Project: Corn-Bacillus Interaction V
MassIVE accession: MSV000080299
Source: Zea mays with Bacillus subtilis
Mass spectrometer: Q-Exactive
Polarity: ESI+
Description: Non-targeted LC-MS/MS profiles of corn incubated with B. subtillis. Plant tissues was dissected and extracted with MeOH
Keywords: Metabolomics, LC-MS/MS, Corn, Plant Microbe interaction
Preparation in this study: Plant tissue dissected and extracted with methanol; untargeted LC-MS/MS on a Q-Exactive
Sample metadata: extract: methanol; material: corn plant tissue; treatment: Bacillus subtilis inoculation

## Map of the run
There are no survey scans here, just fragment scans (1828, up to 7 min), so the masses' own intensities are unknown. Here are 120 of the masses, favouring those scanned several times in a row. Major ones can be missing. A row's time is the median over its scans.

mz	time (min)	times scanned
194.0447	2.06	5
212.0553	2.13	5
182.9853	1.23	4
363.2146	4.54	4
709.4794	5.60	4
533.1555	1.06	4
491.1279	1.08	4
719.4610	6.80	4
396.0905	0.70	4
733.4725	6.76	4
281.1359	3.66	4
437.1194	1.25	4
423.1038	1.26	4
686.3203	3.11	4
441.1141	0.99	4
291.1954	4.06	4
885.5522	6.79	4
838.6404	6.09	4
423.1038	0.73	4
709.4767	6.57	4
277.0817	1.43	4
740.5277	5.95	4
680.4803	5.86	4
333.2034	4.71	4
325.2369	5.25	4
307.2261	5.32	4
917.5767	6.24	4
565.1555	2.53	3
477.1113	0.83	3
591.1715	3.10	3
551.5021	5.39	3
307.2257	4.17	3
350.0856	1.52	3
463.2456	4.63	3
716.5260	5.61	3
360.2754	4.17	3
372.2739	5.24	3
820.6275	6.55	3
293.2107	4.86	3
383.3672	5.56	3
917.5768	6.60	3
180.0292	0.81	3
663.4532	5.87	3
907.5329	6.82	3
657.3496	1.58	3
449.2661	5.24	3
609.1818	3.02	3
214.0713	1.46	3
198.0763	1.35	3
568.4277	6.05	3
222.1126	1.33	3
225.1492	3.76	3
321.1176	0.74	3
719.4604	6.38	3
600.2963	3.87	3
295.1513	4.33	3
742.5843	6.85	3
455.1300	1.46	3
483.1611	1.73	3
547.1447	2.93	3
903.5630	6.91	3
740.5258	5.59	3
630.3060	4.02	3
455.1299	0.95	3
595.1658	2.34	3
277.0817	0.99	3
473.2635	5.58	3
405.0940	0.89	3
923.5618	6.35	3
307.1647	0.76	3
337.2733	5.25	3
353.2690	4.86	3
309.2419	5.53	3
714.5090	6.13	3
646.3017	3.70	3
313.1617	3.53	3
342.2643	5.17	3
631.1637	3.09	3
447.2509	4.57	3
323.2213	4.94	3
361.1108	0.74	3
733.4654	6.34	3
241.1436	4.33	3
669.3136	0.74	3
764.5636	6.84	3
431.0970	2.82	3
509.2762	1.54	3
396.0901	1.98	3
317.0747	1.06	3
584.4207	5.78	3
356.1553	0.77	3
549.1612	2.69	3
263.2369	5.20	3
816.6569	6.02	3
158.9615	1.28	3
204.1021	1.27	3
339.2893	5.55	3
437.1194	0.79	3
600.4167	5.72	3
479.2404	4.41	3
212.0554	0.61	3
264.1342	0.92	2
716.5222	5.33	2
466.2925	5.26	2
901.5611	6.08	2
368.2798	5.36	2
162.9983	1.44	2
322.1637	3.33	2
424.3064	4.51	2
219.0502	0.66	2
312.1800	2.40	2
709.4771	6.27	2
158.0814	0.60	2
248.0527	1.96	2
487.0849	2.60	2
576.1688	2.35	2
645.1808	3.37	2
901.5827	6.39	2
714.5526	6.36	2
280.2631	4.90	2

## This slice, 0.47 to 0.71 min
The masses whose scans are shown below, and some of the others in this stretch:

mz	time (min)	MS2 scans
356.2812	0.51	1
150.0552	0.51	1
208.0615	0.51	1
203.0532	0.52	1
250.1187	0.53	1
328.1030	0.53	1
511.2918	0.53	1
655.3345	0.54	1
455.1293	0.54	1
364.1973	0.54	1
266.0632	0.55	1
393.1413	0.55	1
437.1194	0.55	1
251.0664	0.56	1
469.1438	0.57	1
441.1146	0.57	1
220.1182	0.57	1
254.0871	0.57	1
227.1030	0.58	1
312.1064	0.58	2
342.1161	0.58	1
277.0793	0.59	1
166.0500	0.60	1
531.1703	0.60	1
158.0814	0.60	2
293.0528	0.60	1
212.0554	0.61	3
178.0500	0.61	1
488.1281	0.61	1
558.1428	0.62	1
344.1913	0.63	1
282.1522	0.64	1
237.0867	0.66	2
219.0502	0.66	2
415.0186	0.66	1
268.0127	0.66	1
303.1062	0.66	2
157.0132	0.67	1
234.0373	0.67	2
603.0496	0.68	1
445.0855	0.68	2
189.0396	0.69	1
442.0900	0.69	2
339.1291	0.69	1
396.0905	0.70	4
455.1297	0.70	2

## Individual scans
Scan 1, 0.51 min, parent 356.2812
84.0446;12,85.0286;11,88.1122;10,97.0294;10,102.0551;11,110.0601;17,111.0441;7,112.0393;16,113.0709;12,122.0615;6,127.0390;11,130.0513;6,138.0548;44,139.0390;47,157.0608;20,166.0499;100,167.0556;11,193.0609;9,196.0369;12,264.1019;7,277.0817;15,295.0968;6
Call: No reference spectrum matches. Formula: undetermined. Small ions: 127.0390 C6H7O3+, 113.0709 C5H9N2O+, 112.0393 C5H6NO2+, 110.0601 C6H8NO+, 84.0446 C4H6NO+.

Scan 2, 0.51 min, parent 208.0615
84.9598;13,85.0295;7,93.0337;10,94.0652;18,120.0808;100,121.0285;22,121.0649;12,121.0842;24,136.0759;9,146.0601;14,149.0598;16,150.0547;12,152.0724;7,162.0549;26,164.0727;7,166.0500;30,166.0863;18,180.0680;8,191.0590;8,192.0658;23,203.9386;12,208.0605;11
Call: C10H10NO4+; most likely C10H9NO4 as [M+H]+. No structure assigned.

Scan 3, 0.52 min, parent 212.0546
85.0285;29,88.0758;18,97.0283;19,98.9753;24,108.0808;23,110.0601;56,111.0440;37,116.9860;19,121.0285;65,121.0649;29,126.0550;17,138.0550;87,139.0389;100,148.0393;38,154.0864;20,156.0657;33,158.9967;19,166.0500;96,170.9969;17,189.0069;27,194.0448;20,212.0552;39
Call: Fragment formulas: 166.0500 C8H8NO3+, 148.0393 C8H6NO2+, 139.0389 C7H7O3+, 138.0550 C7H8NO2+, 121.0285 C7H5O2+, 110.0601 C6H8NO+. C9H10NO5+; most likely C9H9NO5 as [M+H]+. No structure assigned.
Structure candidates for C9H9NO5 [M+H]+, most likely first:
DIMBOA, COc1ccc2c(c1)OC(O)C(=O)N2O 0.10
NC(CC1=CC(=O)C(O)=CC1=O)C(=O)O 0.06
other 0.84

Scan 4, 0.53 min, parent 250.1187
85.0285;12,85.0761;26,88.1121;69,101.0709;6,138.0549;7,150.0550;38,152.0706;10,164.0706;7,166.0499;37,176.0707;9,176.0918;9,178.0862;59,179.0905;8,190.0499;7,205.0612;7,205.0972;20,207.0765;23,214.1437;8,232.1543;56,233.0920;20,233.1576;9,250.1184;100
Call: C12H16N3O3+; most likely C12H15N3O3 as [M+H]+. No structure assigned.

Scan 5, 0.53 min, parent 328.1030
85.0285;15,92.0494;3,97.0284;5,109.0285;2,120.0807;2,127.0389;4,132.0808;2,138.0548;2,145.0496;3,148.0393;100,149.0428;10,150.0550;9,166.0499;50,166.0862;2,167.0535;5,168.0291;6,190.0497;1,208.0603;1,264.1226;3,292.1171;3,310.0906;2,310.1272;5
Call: Assigned ions: 166.0499 C8H8NO3+, 148.0393 C8H6NO2+, 127.0389 C6H7O3+, 97.0284 C5H5O2+, 92.0494 C6H6N+, 85.0285 C4H5O2+. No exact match. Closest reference: 3-[4-[(2S,3R,4S,5S,6R)-3,4,5-trihydroxy-6-(hydroxymethyl)oxan-2-yl]oxyphenyl]prop-2-enoic acid, O=C(O)C=Cc1ccc(OC2OC(CO)C(O)C(O)C2O)cc1 ([M+H]+ 327.1074), shifted by +0.9952 (+N -CH). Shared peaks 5, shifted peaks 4. That gives C14H17NO8 ([M+H]+). The link is tentative.

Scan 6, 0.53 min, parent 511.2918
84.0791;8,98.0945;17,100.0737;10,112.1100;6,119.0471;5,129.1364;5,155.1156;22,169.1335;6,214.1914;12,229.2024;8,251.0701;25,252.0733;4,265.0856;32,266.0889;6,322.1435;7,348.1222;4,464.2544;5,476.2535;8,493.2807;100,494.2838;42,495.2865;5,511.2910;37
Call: C28H39N4O5+; most likely C28H38N4O5 as [M+H]+. No structure assigned.

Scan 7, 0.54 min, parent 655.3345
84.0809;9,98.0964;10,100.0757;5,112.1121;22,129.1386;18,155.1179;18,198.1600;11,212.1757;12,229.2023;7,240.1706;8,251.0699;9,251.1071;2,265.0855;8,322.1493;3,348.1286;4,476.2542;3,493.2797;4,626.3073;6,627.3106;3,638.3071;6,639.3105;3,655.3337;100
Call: C34H47N4O9+; most likely C34H46N4O9 as [M+H]+. No structure assigned.

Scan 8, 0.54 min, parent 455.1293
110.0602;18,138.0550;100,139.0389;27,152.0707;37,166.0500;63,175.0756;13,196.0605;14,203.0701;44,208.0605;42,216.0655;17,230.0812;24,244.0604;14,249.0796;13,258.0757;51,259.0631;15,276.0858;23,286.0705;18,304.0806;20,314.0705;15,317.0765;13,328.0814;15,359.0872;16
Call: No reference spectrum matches. Candidate ion formulas, none certain: C19H23N2O11+, score 0.67. The first would be C19H22N2O11 as [M+H]+. Small ions: 152.0707 C8H10NO2+, 138.0550 C7H8NO2+, 110.0602 C6H8NO+.

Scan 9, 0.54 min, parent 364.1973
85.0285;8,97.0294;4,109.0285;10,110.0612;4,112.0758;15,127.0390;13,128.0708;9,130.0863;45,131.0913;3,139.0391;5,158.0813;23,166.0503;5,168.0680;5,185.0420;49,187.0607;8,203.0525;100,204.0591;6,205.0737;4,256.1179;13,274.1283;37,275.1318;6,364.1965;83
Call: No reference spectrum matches. Formula: undetermined. Small ions: 158.0813 C7H12NO3+, 130.0863 C6H12NO2+, 127.0390 C6H7O3+, 112.0758 C6H10NO+, 109.0285 C6H5O2+.

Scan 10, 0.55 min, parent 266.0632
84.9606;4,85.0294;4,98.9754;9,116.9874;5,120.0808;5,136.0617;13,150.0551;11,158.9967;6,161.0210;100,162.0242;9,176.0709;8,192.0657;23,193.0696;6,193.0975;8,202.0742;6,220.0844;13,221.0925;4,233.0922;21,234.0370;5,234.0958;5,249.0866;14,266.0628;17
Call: Assigned ions: 234.0370 C9H9NNaO5+, 192.0657 C10H10NO3+, 161.0210 C7H6NaO3+, 150.0551 C8H8NO2+. Best ion formula, uncertain: C10H13NNaO6+.

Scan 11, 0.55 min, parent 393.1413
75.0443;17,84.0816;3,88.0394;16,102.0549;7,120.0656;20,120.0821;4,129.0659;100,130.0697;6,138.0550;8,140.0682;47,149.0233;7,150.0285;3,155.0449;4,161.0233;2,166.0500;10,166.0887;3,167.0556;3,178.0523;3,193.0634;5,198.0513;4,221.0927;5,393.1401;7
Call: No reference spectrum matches. Candidate ion formulas, none certain: C18H17N8O3+, score 0.14. Small ions: 138.0550 C7H8NO2+, 129.0659 C5H9N2O2+, 120.0656 C4H10NO3+, 88.0394 C3H6NO2+, 75.0443 C3H7O2+.

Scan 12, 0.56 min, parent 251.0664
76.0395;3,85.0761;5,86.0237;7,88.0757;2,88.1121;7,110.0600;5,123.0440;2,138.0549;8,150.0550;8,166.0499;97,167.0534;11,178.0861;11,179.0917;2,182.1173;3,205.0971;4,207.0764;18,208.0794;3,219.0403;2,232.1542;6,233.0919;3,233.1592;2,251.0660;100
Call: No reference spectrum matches. Candidate ion formulas, none certain: C11H11N2O5+, score 0.88. The first would be C11H10N2O5 as [M+H]+. Mass differences fit CO2 to 207.0764. Small ions: 86.0237 C3H4NO2+.

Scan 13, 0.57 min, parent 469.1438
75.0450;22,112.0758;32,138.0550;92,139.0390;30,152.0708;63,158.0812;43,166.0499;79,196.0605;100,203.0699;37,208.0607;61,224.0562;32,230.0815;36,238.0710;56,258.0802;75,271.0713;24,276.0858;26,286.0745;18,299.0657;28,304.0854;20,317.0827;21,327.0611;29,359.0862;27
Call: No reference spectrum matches. Formula: undetermined. Small ions: 158.0812 C7H12NO3+, 152.0708 C8H10NO2+, 138.0550 C7H8NO2+, 112.0758 C6H10NO+.

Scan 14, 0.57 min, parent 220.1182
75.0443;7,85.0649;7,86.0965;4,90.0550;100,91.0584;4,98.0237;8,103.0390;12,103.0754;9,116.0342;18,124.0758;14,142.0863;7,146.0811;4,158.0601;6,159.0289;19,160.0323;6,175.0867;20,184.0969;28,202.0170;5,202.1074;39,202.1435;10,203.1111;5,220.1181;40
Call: Peaks explained: 202.1074 C9H16NO4+, 184.0969 C9H14NO3+, 124.0758 C7H10NO+, 116.0342 C4H6NO3+, 103.0754 C5H11O2+, 90.0550 C3H8NO2+. [M+H]+ of C9H17NO5. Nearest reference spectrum pantothenic acid, CC(C)(CO)C(O)C(=O)NCCC(=O)O; the fit is partial, so an isomer is as likely.

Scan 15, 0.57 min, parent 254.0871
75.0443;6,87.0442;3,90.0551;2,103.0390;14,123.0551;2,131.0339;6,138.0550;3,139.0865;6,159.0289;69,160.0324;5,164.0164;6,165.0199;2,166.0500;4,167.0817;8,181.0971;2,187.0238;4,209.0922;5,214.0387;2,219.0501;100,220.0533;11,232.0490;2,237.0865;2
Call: C8H16NO8+; most likely C8H12O8 as [M+NH4]+. No structure assigned.
Structure candidates for C8H12O8 [M+NH4]+, most likely first:
COC(=O)C(O)C(O)(C(=O)OC)C(=O)OC (in silico) 0.13
COC(=O)C(O)C(O)(CC(=O)O)C(=O)OC 0.09
other 0.78

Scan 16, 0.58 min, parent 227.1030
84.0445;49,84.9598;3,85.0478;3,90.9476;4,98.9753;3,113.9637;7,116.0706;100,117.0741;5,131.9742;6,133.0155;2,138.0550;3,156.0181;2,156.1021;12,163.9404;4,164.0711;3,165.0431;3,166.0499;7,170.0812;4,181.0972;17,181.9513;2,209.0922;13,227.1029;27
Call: [M+H]+ of C10H14N2O4. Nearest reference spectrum PyroGlu-Pro, C1(C(=O)O)CCCN1C(=O)C1CCC(=O)N1; the fit is partial, so an isomer is as likely.

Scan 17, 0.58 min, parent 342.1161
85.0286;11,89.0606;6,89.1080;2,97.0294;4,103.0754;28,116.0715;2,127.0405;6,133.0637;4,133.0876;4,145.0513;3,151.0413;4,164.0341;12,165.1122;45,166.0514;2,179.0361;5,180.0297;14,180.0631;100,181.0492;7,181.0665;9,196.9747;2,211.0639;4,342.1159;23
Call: C13H21NNaO8+; most likely C13H21NO8 as [M+Na]+. No structure assigned.

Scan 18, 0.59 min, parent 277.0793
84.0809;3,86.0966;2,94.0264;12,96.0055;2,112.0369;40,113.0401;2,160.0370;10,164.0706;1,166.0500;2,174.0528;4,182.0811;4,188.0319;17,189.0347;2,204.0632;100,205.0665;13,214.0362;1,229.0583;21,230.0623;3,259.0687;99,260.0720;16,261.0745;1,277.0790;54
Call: Best ion formula, uncertain: C11H14N2NaO5+. This ion alone may not settle the call.

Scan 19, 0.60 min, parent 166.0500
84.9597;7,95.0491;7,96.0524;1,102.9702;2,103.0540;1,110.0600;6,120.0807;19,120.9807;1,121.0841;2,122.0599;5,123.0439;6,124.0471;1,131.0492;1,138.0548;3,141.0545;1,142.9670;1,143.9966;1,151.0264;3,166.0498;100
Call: Best ion formula, uncertain: C8H8NO3+. A better scan would help confirm this.
Structure candidates for C8H7NO3 [M+H]+, most likely first:
5-methoxy-3H-1,3-benzoxazol-2-one, COc1ccc2oc(=O)[nH]c2c1 0.06
Coixol, COc1ccc2nc(O)oc2c1 0.05
other 0.89

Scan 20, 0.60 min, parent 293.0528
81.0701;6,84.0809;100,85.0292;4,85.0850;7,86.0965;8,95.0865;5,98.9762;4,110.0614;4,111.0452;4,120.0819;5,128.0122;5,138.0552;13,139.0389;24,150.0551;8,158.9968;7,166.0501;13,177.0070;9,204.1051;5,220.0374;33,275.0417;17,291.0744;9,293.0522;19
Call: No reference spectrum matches. Candidate ion formulas, none certain: C9H14N2O7P+, score 0.69. The first would be C9H13N2O7P as [M+H]+. Mass differences fit H2O to 275.0417. Small ions: 138.0552 C7H8NO2+, 86.0965 C5H12N+, 84.0809 C5H10N+, 81.0701 C6H9+.

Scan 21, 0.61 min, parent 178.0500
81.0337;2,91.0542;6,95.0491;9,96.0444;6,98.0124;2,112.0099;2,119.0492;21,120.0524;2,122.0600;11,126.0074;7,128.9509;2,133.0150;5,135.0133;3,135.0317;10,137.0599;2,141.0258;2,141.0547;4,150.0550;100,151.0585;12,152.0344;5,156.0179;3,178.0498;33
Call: C9H8NO3+; most likely C9H7NO3 as [M+H]+. No structure assigned.
Structure candidates for C9H7NO3 [M+H]+, most likely first:
5-Methoxyisatin, COc1ccc2c(c1)C(=O)C(=O)N2 0.18
other 0.82

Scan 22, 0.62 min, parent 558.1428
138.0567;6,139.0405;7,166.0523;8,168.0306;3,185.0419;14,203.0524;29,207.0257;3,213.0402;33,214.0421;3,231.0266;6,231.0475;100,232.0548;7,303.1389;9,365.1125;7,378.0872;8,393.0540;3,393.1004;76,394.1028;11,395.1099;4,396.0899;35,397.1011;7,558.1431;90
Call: Assigned ions: 396.0899 C15H19NNaO10+, 393.1004 C13H22NaO12+, 231.0475 C7H12NaO7+, 213.0402 C9H9O6+, 203.0524 C6H12NaO6+, 185.0419 C6H10NaO5+. C21H29NNaO15+; most likely C21H29NO15 as [M+Na]+. No structure assigned.

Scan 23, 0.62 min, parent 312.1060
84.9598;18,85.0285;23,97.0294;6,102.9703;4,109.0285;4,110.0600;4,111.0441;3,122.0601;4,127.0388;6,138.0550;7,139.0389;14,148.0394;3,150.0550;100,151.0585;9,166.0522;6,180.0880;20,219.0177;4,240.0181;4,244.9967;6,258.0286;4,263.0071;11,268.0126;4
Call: Peaks explained: 150.0550 C8H8NO2+, 139.0389 C7H7O3+, 138.0550 C7H8NO2+, 127.0388 C6H7O3+, 122.0601 C7H8NO+, 85.0285 C4H5O2+. Best ion formula, uncertain: C14H18NO7+.

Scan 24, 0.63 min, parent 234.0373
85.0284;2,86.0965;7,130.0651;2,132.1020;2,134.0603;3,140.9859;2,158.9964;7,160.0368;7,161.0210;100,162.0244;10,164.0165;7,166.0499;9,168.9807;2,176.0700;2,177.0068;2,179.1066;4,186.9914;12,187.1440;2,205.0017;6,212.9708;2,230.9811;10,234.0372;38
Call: Comes out with scan 3, and together they fit one molecule, C9H9NO5, as [M+H]+ there and [M+Na]+ here. [M+Na]+ of C9H9NO5; best candidate, uncertain: DIMBOA, COc1ccc2c(c1)OC(O)C(=O)N2O. This ion alone may not settle the call.

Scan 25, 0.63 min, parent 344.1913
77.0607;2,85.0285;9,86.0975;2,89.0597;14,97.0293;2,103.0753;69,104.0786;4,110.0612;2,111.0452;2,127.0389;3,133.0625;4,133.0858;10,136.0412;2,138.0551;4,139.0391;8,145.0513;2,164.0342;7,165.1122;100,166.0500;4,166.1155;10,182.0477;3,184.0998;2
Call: Fragment formulas: 165.1122 C7H17O4+, 103.0753 C5H11O2+, 89.0597 C4H9O2+. C13H30NO9+; most likely C13H26O9 as [M+NH4]+. No structure assigned. Likely class: Organooxygen compounds.
Structure candidates for C13H26O9 [M+NH4]+, most likely first:
COCCOCCOCCOC1OC(CO)C(O)C(O)C1O (in silico) 0.20
other 0.80

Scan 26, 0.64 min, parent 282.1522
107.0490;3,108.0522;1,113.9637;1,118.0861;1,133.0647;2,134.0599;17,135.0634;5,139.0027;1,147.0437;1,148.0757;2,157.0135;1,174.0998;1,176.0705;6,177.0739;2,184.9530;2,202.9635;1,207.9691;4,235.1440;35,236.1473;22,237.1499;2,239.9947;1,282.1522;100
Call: Best ion formula, uncertain: C14H21N2O4+. What was isolated is the M+1 isotope of that ion.

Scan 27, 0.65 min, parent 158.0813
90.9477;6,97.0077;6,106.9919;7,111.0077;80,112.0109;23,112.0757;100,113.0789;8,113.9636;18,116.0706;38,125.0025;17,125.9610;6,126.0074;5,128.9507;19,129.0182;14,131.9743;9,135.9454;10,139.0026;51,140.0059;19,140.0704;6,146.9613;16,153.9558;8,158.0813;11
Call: Peaks explained: 116.0706 C5H10NO2+, 112.0757 C6H10NO+. Tentatively N-acetylproline, CC(=O)N1CCCC1C(=O)O or a related isomer (C7H11NO3, [M+H]+). Some main peaks are unassigned, so the spectrum may be mixed.

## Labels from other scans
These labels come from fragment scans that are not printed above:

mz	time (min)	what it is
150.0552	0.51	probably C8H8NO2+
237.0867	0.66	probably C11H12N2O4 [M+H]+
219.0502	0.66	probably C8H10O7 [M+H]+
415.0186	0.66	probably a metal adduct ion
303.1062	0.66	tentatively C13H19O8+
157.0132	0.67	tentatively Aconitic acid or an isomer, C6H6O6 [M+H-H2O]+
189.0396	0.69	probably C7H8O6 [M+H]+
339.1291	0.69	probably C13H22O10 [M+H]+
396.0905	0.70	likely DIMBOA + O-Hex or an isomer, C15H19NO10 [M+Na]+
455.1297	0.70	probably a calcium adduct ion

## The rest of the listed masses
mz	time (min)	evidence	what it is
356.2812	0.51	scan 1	unknown
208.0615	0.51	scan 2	probably C10H9NO4 [M+H]+
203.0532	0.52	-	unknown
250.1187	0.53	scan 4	probably C12H15N3O3 [M+H]+
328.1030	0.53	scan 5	probably C14H17NO8 [M+H]+
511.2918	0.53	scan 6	probably C28H38N4O5 [M+H]+
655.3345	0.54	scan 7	probably C34H46N4O9 [M+H]+
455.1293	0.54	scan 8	unknown
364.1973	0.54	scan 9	unknown
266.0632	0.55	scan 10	tentatively C10H13NNaO6+
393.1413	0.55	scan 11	unknown
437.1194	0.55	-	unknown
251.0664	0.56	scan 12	unknown
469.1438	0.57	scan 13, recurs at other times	unknown (perhaps background, or a peak's tail)
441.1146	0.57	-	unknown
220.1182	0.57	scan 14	tentatively pantothenic acid or an isomer, C9H17NO5 [M+H]+
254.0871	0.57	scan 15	probably C8H12O8 [M+NH4]+
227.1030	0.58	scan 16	tentatively PyroGlu-Pro or an isomer, C10H14N2O4 [M+H]+
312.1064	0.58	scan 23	tentatively C14H18NO7+
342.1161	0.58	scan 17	probably C13H21NO8 [M+Na]+
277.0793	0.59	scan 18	tentatively C11H14N2NaO5+
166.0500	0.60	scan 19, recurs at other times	tentatively C8H8NO3+ (perhaps background, or a peak's tail)
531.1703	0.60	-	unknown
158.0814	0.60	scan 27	tentatively N-acetylproline or an isomer, C7H11NO3 [M+H]+ (the spectrum may be mixed)
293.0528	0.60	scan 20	unknown
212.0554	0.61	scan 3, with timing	probably [M+H]+ of the molecule that gives 234.0373 (tentatively DIMBOA)
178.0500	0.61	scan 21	probably C9H7NO3 [M+H]+
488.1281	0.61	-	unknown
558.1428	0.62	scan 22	probably C21H29NO15 [M+Na]+
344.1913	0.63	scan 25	probably C13H26O9 [M+NH4]+
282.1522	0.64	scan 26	perhaps an isotope peak of C14H21N2O4+
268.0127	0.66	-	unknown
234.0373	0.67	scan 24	tentatively DIMBOA, C9H9NO5 [M+Na]+
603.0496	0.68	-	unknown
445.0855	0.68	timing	probably [2M+Na]+ of the molecule that gives 234.0373 (tentatively DIMBOA)
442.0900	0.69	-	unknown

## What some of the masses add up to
- At 0.67 min, 3 masses probably come from one molecule, tentatively DIMBOA (C9H9NO5): 234.0373 [M+Na]+, 212.0554 [M+H]+ and 445.0855 [2M+Na]+.